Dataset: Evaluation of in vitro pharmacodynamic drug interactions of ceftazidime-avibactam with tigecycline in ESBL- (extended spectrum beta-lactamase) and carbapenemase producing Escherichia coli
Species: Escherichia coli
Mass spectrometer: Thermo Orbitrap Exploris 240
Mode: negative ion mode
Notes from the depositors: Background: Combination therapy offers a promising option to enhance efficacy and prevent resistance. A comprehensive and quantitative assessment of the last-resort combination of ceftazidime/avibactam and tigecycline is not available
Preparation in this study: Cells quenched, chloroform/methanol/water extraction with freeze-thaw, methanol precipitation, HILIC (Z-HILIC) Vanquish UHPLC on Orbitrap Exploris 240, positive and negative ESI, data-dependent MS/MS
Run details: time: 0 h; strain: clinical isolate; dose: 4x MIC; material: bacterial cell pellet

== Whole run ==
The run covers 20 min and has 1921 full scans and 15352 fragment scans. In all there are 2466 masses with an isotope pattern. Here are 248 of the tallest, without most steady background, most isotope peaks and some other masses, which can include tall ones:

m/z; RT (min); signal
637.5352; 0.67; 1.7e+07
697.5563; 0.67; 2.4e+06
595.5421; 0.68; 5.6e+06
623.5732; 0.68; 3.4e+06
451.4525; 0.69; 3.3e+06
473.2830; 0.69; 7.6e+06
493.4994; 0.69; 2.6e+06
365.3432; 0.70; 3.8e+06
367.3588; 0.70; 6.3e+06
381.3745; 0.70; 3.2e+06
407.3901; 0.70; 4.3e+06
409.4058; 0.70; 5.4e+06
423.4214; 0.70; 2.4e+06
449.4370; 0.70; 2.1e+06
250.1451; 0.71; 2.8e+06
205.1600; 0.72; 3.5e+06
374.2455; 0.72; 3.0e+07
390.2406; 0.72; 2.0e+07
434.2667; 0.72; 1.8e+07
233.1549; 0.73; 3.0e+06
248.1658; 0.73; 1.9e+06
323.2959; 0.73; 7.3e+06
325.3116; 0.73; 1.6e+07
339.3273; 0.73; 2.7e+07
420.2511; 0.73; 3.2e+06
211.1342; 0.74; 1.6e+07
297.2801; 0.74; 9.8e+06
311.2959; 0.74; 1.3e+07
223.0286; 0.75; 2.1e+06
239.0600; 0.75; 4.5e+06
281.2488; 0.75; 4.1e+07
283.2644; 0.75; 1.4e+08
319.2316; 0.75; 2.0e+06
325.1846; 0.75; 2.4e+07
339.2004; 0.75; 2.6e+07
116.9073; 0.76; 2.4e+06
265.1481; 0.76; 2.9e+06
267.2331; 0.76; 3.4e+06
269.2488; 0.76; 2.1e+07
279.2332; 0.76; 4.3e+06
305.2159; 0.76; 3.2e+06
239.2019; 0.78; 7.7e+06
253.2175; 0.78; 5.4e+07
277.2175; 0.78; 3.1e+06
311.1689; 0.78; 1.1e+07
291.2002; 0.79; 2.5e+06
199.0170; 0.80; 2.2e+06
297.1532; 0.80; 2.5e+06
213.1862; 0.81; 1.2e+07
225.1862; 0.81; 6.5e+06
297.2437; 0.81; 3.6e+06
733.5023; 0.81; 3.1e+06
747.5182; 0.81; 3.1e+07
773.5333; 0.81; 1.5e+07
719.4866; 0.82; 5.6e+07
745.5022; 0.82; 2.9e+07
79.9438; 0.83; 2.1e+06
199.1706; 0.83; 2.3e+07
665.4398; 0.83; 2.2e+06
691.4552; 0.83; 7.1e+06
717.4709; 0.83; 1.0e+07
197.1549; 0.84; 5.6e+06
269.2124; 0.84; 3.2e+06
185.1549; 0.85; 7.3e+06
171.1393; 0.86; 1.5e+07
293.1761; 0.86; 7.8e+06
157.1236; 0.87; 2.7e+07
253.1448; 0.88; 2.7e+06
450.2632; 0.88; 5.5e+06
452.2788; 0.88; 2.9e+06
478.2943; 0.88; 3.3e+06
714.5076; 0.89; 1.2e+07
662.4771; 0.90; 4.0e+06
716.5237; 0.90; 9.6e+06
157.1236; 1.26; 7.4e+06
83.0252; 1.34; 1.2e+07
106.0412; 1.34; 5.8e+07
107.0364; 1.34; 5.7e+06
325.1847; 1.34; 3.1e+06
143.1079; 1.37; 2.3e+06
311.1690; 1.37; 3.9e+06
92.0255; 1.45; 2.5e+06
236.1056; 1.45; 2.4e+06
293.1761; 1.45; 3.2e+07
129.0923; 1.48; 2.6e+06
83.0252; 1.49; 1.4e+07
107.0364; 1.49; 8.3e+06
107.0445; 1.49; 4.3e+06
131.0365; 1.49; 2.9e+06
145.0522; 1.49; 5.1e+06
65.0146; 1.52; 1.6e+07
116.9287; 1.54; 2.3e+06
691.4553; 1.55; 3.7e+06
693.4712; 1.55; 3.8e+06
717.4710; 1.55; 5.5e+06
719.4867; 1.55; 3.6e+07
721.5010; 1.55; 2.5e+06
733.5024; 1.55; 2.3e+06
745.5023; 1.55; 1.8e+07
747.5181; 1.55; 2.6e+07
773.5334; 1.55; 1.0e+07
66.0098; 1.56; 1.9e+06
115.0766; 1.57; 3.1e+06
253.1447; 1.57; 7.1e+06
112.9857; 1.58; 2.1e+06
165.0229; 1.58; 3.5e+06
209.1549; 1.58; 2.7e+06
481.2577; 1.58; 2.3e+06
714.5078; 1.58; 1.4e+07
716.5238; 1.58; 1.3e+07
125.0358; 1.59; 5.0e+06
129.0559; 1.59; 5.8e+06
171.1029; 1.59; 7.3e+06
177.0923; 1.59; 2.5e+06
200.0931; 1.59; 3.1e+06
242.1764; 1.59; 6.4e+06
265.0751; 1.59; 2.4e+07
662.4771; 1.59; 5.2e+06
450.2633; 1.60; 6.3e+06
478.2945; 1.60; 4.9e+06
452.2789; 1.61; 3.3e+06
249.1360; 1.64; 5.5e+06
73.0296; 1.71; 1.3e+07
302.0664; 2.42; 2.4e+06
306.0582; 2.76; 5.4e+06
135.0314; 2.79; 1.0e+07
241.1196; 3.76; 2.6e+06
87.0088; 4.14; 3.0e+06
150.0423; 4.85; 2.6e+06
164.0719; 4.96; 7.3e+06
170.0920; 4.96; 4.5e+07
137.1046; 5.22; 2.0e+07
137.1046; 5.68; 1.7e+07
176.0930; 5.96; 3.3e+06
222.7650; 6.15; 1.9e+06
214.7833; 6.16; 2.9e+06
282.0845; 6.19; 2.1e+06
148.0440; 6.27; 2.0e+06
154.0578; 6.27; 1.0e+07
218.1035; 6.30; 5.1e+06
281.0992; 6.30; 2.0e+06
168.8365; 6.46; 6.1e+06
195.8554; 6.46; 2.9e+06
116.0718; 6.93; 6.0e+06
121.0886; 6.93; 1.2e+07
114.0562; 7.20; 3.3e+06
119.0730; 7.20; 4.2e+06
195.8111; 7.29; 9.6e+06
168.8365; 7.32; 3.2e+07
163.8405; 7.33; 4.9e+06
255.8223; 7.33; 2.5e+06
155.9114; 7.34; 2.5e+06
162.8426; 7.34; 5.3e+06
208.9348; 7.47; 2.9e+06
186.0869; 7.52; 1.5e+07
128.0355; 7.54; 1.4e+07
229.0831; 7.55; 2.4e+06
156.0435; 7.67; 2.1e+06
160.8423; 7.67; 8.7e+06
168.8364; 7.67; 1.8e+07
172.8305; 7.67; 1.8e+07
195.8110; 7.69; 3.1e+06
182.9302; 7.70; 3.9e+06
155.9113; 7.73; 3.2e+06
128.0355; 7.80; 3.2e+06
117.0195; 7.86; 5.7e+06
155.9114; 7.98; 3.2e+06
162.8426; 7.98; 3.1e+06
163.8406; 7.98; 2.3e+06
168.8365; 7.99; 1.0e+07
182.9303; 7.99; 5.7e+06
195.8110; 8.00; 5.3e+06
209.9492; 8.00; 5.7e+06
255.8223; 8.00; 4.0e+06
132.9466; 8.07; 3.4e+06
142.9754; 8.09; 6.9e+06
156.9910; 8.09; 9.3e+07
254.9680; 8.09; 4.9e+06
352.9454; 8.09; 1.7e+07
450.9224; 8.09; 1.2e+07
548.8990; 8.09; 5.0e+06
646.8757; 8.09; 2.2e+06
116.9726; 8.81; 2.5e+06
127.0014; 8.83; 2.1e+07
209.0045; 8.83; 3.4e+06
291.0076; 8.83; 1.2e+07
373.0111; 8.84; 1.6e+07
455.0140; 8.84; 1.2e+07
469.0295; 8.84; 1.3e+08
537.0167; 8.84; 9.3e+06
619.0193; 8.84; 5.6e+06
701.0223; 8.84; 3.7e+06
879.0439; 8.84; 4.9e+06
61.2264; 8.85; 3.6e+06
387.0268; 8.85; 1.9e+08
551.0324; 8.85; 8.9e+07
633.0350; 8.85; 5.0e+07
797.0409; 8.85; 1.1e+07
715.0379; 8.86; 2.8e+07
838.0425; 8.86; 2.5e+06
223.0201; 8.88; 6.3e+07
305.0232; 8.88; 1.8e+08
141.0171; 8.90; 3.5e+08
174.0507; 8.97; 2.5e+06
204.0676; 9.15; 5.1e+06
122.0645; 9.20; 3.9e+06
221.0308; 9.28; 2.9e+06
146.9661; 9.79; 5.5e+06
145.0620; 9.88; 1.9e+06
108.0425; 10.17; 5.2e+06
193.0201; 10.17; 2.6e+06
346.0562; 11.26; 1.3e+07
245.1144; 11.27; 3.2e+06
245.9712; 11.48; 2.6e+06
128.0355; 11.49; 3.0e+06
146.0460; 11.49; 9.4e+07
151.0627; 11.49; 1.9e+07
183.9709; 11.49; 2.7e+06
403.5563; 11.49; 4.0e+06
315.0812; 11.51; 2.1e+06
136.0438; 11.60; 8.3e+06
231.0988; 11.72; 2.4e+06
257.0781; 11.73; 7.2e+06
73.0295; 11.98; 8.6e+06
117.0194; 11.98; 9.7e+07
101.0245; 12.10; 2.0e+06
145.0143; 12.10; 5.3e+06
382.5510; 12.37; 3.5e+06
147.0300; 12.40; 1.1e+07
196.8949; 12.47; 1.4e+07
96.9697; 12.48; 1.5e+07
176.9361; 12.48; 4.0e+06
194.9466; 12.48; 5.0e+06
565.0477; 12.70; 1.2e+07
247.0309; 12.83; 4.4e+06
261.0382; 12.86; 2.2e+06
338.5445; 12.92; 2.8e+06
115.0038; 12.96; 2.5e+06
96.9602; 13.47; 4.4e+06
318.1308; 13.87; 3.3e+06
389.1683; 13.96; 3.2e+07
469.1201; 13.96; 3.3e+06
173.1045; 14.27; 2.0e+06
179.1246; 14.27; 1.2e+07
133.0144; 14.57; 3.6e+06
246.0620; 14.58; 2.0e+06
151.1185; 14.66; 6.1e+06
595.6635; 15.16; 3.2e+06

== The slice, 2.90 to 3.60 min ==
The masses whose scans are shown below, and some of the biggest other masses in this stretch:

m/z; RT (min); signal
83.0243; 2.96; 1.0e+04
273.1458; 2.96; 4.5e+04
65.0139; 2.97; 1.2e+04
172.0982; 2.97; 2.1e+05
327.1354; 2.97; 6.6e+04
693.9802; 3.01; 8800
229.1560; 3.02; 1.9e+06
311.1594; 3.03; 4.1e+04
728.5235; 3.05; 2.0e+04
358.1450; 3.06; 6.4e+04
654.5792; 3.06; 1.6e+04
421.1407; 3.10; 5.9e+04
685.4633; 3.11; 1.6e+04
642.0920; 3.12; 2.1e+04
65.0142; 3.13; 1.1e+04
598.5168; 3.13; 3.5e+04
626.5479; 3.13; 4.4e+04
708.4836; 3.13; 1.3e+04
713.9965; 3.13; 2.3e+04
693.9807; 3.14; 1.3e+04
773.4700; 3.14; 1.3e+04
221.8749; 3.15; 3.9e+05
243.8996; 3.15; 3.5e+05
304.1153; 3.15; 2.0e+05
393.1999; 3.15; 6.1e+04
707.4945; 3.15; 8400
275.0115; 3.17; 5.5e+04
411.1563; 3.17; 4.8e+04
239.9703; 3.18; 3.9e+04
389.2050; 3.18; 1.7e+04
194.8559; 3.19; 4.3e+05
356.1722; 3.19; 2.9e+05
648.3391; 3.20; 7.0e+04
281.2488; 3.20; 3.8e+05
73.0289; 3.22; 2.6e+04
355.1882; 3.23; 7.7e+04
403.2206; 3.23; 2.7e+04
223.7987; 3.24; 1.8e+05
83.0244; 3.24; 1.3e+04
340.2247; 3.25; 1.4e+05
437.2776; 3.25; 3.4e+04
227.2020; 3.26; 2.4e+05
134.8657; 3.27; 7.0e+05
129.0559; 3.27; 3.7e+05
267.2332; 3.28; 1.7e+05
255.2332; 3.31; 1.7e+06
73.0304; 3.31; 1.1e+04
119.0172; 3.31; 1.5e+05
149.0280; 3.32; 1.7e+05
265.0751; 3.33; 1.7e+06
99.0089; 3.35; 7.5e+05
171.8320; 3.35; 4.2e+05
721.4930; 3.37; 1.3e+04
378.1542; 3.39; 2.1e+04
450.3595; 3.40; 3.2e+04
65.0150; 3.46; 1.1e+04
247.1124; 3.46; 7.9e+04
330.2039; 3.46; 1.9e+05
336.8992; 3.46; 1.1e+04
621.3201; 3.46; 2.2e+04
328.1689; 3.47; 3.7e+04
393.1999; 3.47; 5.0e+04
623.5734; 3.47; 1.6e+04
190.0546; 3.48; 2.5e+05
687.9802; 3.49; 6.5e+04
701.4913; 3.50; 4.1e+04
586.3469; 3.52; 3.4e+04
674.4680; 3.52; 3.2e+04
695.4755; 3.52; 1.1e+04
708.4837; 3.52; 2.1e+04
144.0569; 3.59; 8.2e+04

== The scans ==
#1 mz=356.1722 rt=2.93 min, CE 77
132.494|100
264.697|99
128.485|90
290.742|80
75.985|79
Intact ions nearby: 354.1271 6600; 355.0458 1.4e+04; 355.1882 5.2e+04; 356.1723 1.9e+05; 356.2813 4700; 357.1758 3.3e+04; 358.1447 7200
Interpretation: Tentative composition C17H26NO7-. A better scan would help confirm this. Some main peaks are unassigned, so the spectrum may be mixed.

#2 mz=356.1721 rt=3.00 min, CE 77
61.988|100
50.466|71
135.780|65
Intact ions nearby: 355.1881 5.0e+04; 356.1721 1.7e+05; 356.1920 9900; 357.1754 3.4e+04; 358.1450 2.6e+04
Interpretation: Tentative composition C17H26NO7-. A better scan would help confirm this. Some main peaks are unassigned, so the spectrum may be mixed.

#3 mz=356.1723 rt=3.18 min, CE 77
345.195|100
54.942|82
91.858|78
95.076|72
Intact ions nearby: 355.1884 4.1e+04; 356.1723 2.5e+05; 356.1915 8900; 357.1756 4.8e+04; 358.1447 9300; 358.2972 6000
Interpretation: Tentative composition C17H26NO7-. A better scan would help confirm this. Some main peaks are unassigned, so the spectrum may be mixed.

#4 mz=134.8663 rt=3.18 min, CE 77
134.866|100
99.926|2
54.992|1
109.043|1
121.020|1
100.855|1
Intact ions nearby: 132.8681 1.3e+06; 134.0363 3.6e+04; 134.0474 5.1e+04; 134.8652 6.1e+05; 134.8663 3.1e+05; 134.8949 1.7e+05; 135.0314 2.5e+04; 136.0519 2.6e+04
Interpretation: Reads as inorganic or metal-containing ion. A better scan would help confirm this. (p = 0.78)

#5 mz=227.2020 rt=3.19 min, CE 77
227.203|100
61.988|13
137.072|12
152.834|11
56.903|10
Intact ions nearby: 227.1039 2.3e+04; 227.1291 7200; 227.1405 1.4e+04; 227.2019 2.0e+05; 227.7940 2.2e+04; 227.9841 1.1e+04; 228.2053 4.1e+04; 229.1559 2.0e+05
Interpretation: Ion formula C14H27O2-; adduct and structure open.

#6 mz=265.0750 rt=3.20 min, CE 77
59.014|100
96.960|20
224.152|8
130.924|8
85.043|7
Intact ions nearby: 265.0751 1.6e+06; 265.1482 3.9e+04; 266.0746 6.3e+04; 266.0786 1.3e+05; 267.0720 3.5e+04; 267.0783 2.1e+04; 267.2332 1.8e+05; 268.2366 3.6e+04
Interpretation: Tentative composition C10H17O6S-. (p = 0.80).
Assigned peaks:
  59.014 C2H3O2-
  96.960 HO4S-

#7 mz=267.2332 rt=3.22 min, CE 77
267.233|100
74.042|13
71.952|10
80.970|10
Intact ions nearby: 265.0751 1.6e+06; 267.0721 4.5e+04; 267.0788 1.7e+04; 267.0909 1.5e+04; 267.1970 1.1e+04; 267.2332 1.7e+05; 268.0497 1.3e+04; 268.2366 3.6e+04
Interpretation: Tentative composition C17H31O2-.

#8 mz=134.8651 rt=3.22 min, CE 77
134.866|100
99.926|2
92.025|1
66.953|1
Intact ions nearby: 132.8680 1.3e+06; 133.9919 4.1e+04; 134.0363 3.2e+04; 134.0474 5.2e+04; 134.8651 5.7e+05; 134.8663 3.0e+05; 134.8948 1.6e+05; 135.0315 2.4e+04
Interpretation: Reads as inorganic or metal-containing ion. A better scan would help confirm this. (p = 0.78)

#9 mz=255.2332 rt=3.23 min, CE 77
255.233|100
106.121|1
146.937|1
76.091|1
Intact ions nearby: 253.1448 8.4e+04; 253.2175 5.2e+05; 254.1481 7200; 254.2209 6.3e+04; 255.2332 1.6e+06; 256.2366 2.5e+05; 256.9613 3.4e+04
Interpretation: Ion formula C16H31O2-; adduct and structure open.

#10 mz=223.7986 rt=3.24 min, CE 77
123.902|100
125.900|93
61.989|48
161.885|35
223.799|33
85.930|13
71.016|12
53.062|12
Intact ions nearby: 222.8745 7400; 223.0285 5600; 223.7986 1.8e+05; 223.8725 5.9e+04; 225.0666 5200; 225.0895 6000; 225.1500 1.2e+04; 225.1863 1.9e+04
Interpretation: Reads as inorganic or metal-containing ion. (p = 0.80)

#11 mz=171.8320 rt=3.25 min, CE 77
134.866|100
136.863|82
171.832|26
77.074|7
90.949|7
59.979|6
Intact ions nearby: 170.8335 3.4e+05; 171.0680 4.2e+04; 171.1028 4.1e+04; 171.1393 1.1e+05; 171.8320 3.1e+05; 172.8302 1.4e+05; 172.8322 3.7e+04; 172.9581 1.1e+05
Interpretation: Reads as inorganic or metal-containing ion. A better scan would help confirm this. (p = 0.78)

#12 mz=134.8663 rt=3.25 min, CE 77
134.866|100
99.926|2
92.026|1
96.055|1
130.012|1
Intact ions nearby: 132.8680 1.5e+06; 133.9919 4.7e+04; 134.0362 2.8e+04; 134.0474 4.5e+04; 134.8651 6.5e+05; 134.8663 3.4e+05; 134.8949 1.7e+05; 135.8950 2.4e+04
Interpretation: Reads as inorganic or metal-containing ion. A better scan would help confirm this. (p = 0.78)

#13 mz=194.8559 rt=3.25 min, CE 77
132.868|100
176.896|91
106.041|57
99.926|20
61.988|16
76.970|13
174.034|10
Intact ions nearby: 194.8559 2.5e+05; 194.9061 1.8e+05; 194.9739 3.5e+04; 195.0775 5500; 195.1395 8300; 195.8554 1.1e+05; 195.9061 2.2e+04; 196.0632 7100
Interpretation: Reads as inorganic or metal-containing ion. (p = 0.80)

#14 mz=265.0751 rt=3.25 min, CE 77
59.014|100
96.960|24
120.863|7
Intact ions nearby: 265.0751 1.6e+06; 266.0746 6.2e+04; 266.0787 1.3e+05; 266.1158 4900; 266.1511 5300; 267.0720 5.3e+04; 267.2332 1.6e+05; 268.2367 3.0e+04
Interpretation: Likely formula C10H18O6S ([M-H]-, ion C10H17O6S-). (p = 0.71).
Assigned peaks:
  59.014 C2H3O2-
  96.960 HO4S-

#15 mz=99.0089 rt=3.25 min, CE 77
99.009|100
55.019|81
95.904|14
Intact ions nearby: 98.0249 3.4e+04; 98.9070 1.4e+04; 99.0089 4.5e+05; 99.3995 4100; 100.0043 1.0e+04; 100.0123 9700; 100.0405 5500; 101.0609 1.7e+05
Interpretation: Likely formula C4H4O3 ([M-H]-, ion C4H3O3-). A better scan would help confirm this. (p = 0.90).
Candidates for C4H4O3 [M-H]-, with the chance of each:
  0.31 Succinic anhydride, O=C1CCC(=O)O1
  0.69 not listed
Assigned peaks:
  55.019 C3H3O- (CO2 lost)
  99.009 C4H3O3- precursor

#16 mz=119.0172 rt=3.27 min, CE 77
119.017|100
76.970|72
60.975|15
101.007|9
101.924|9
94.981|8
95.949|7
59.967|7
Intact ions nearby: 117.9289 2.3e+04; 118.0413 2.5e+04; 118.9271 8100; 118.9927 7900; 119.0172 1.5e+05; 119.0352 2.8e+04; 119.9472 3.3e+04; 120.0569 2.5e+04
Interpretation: Tentative composition C4H7O2S-. (p = 0.51).
Assigned peaks:
  60.975 CHOS- (C3H6O lost)
  76.970 CHO2S- (C3H6 lost)
  101.007 C4H5OS- (H2O lost)
  119.017 C4H7O2S- precursor

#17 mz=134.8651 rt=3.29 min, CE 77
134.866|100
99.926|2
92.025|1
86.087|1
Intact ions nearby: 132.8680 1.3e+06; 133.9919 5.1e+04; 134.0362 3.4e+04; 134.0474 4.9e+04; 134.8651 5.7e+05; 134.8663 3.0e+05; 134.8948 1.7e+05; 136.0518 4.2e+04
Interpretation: Reads as inorganic or metal-containing ion. A better scan would help confirm this. (p = 0.78)

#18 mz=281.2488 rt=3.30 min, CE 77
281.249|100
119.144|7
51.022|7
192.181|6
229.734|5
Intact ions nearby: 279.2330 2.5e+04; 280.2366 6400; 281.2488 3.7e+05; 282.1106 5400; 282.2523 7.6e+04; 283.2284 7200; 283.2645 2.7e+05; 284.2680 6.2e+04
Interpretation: Ion formula C18H33O2-; adduct and structure open. Possibly formed in the source.

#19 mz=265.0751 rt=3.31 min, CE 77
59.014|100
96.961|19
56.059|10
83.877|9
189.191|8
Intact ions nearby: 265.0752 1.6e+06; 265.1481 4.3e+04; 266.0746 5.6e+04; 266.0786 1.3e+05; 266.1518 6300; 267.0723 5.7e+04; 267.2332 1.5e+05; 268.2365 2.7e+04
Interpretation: Likely formula C10H18O6S ([M-H]-, ion C10H17O6S-). (p = 0.72).
Assigned peaks:
  59.014 C2H3O2-
  96.961 HO4S-

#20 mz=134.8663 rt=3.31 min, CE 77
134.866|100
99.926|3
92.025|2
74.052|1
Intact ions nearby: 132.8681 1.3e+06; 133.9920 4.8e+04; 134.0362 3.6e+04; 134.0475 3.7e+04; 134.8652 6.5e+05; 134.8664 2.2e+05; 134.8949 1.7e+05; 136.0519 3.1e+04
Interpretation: Reads as inorganic or metal-containing ion. A better scan would help confirm this. (p = 0.78)

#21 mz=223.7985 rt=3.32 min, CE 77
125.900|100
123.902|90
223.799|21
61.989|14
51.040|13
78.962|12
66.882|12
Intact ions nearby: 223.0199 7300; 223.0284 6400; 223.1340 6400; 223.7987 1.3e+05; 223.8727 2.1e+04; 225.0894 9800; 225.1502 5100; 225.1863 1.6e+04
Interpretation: Reads as inorganic or metal-containing ion. (p = 0.80)

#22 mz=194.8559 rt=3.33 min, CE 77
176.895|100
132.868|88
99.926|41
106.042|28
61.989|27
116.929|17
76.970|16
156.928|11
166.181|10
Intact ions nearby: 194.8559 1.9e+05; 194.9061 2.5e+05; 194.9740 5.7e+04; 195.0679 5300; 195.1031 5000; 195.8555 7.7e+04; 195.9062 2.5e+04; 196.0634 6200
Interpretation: Reads as inorganic or metal-containing ion. (p = 0.80) The spectrum may be mixed.

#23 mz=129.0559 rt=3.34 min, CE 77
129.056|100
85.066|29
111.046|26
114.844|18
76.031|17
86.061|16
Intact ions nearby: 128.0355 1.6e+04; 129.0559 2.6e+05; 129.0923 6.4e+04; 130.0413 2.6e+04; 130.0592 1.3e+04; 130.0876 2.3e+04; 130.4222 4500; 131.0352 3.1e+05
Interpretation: Likely formula C6H10O3 ([M-H]-, ion C6H9O3-). (p = 0.73).
Candidates for C6H10O3 [M-H]-, with the chance of each:
  0.24 6-Oxohexanoic acid, O=CCCCCC(=O)O
  0.09 2-methyl-3-oxopentanoic acid, CCC(=O)C(C)C(=O)O
  0.08 6-hydroperoxyhex-5-enal, O=CCCCC=COO
  0.07 3-Oxohexanoic acid, CCCC(=O)CC(=O)O
  0.52 not listed
Assigned peaks:
  85.066 C5H9O- (CO2 lost)
  111.046 C6H7O2- (H2O lost)
  129.056 C6H9O3- precursor

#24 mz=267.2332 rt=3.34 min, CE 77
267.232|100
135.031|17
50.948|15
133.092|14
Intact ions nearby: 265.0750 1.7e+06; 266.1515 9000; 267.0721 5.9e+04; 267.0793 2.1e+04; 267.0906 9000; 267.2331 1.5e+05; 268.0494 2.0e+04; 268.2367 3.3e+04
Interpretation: Tentative composition C17H31O2-.

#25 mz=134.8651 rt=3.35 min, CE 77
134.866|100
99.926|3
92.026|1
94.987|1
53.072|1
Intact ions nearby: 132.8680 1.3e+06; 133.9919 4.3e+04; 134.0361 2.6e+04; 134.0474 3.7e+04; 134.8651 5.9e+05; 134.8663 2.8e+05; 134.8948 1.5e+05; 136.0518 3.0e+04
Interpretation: Reads as inorganic or metal-containing ion. A better scan would help confirm this. (p = 0.78)

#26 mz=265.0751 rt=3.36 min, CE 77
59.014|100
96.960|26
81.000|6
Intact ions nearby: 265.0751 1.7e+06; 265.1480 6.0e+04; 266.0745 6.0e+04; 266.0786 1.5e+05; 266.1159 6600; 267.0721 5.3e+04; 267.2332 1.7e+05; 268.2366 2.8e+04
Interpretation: Likely formula C10H18O6S ([M-H]-, ion C10H17O6S-). (p = 0.72).
Assigned peaks:
  59.014 C2H3O2-
  96.960 HO4S-

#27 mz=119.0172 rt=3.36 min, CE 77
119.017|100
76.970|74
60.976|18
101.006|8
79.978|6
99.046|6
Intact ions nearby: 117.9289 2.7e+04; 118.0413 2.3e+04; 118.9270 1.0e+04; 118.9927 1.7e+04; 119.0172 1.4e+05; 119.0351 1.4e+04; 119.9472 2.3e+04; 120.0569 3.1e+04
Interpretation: Tentative composition C4H7O2S-. (p = 0.51).
Assigned peaks:
  60.976 CHOS- (C3H6O lost)
  76.970 CHO2S- (C3H6 lost)
  101.006 C4H5OS- (H2O lost)
  119.017 C4H7O2S- precursor

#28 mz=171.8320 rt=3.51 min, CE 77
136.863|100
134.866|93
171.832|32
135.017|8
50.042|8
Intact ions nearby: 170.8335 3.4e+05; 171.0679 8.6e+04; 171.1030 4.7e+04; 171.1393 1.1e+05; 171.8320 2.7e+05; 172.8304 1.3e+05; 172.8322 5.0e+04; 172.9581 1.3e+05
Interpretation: Reads as inorganic or metal-containing ion. A better scan would help confirm this. (p = 0.78)

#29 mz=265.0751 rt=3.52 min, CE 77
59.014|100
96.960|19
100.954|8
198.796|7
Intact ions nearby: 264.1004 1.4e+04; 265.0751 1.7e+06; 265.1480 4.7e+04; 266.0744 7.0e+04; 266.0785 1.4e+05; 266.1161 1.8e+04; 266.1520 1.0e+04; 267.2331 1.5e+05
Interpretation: Likely formula C10H18O6S ([M-H]-, ion C10H17O6S-). (p = 0.71).
Assigned peaks:
  59.014 C2H3O2-
  96.960 HO4S-

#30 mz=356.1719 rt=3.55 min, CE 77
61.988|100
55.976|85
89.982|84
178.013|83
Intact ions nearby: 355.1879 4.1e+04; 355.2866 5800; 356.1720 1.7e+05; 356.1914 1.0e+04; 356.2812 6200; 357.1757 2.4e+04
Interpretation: Tentative composition C17H26NO7-. A better scan would help confirm this. (p = 0.71)

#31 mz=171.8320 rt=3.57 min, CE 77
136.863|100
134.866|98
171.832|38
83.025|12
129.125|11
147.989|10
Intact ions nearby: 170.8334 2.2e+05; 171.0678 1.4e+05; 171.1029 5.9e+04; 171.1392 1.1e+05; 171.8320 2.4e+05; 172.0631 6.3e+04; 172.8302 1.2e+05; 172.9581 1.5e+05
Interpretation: Reads as inorganic or metal-containing ion. A better scan would help confirm this. (p = 0.78)

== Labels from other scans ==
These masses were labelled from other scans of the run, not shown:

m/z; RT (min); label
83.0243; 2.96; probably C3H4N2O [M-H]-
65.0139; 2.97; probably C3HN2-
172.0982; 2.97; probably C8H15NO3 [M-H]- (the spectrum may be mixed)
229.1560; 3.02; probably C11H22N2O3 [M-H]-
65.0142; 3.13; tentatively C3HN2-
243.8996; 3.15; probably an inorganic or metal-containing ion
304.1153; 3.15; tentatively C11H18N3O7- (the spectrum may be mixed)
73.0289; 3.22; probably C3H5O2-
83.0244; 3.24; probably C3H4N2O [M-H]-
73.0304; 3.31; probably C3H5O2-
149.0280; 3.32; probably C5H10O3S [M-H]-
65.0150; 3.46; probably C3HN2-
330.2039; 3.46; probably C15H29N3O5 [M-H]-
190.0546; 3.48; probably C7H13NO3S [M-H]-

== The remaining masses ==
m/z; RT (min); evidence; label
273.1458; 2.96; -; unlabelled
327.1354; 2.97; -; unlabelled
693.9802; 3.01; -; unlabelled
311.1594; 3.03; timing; probably [M-H+CH3COONa]- of the molecule that gives 229.1560 (C11H22N2O3)
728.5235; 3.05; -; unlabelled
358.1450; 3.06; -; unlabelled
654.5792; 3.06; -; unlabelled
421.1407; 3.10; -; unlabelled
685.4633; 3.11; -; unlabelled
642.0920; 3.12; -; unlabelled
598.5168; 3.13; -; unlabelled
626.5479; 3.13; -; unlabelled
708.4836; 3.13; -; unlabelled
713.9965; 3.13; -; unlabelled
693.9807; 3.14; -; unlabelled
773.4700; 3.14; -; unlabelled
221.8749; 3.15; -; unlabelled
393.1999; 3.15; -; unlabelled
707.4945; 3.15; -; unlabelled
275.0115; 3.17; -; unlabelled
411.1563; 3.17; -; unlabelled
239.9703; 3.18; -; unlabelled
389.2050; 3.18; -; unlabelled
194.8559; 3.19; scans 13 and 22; probably an inorganic or metal-containing ion
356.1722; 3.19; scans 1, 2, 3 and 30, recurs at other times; tentatively C17H26NO7- (the spectrum may be mixed) (perhaps background, or a peak's tail)
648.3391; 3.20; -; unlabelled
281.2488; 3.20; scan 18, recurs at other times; probably C18H33O2- (perhaps background, or a peak's tail)
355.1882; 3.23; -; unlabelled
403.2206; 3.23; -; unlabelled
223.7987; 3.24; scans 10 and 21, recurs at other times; probably an inorganic or metal-containing ion (perhaps background, or a peak's tail)
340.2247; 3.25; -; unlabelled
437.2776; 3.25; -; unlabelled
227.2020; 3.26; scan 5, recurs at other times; probably C14H27O2- (perhaps background, or a peak's tail)
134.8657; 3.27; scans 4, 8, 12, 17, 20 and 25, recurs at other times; probably an inorganic or metal-containing ion (perhaps background, or a peak's tail)
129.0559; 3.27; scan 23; probably C6H10O3 [M-H]-
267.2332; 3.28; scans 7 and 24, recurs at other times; tentatively C17H31O2- (perhaps background, or a peak's tail)
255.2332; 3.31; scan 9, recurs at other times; probably C16H31O2- (perhaps background, or a peak's tail)
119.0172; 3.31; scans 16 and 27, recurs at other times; tentatively C4H7O2S- (perhaps background, or a peak's tail)
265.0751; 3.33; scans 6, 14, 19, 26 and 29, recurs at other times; probably C10H18O6S [M-H]- (perhaps background, or a peak's tail)
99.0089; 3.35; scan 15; probably C4H4O3 [M-H]-
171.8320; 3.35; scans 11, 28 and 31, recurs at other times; probably an inorganic or metal-containing ion (perhaps background, or a peak's tail)
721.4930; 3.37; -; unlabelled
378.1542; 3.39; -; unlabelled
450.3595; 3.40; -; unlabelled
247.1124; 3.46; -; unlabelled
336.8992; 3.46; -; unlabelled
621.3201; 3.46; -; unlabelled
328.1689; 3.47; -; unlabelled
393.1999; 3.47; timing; probably [M+NO3]- of the molecule that gives 330.2039 (C15H29N3O5)
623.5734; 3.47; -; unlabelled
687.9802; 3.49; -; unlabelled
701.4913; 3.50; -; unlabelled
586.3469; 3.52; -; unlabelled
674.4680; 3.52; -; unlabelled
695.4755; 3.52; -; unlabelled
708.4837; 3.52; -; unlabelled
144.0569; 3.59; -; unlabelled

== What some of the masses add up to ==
- At 3.02 min, 2 masses probably come from one molecule, C11H22N2O3: 229.1560 [M-H]- and 311.1594 [M-H+CH3COONa]-.
- At 3.46 min, 2 masses probably come from one molecule, C15H29N3O5: 330.2039 [M-H]- and 393.1999 [M+NO3]-.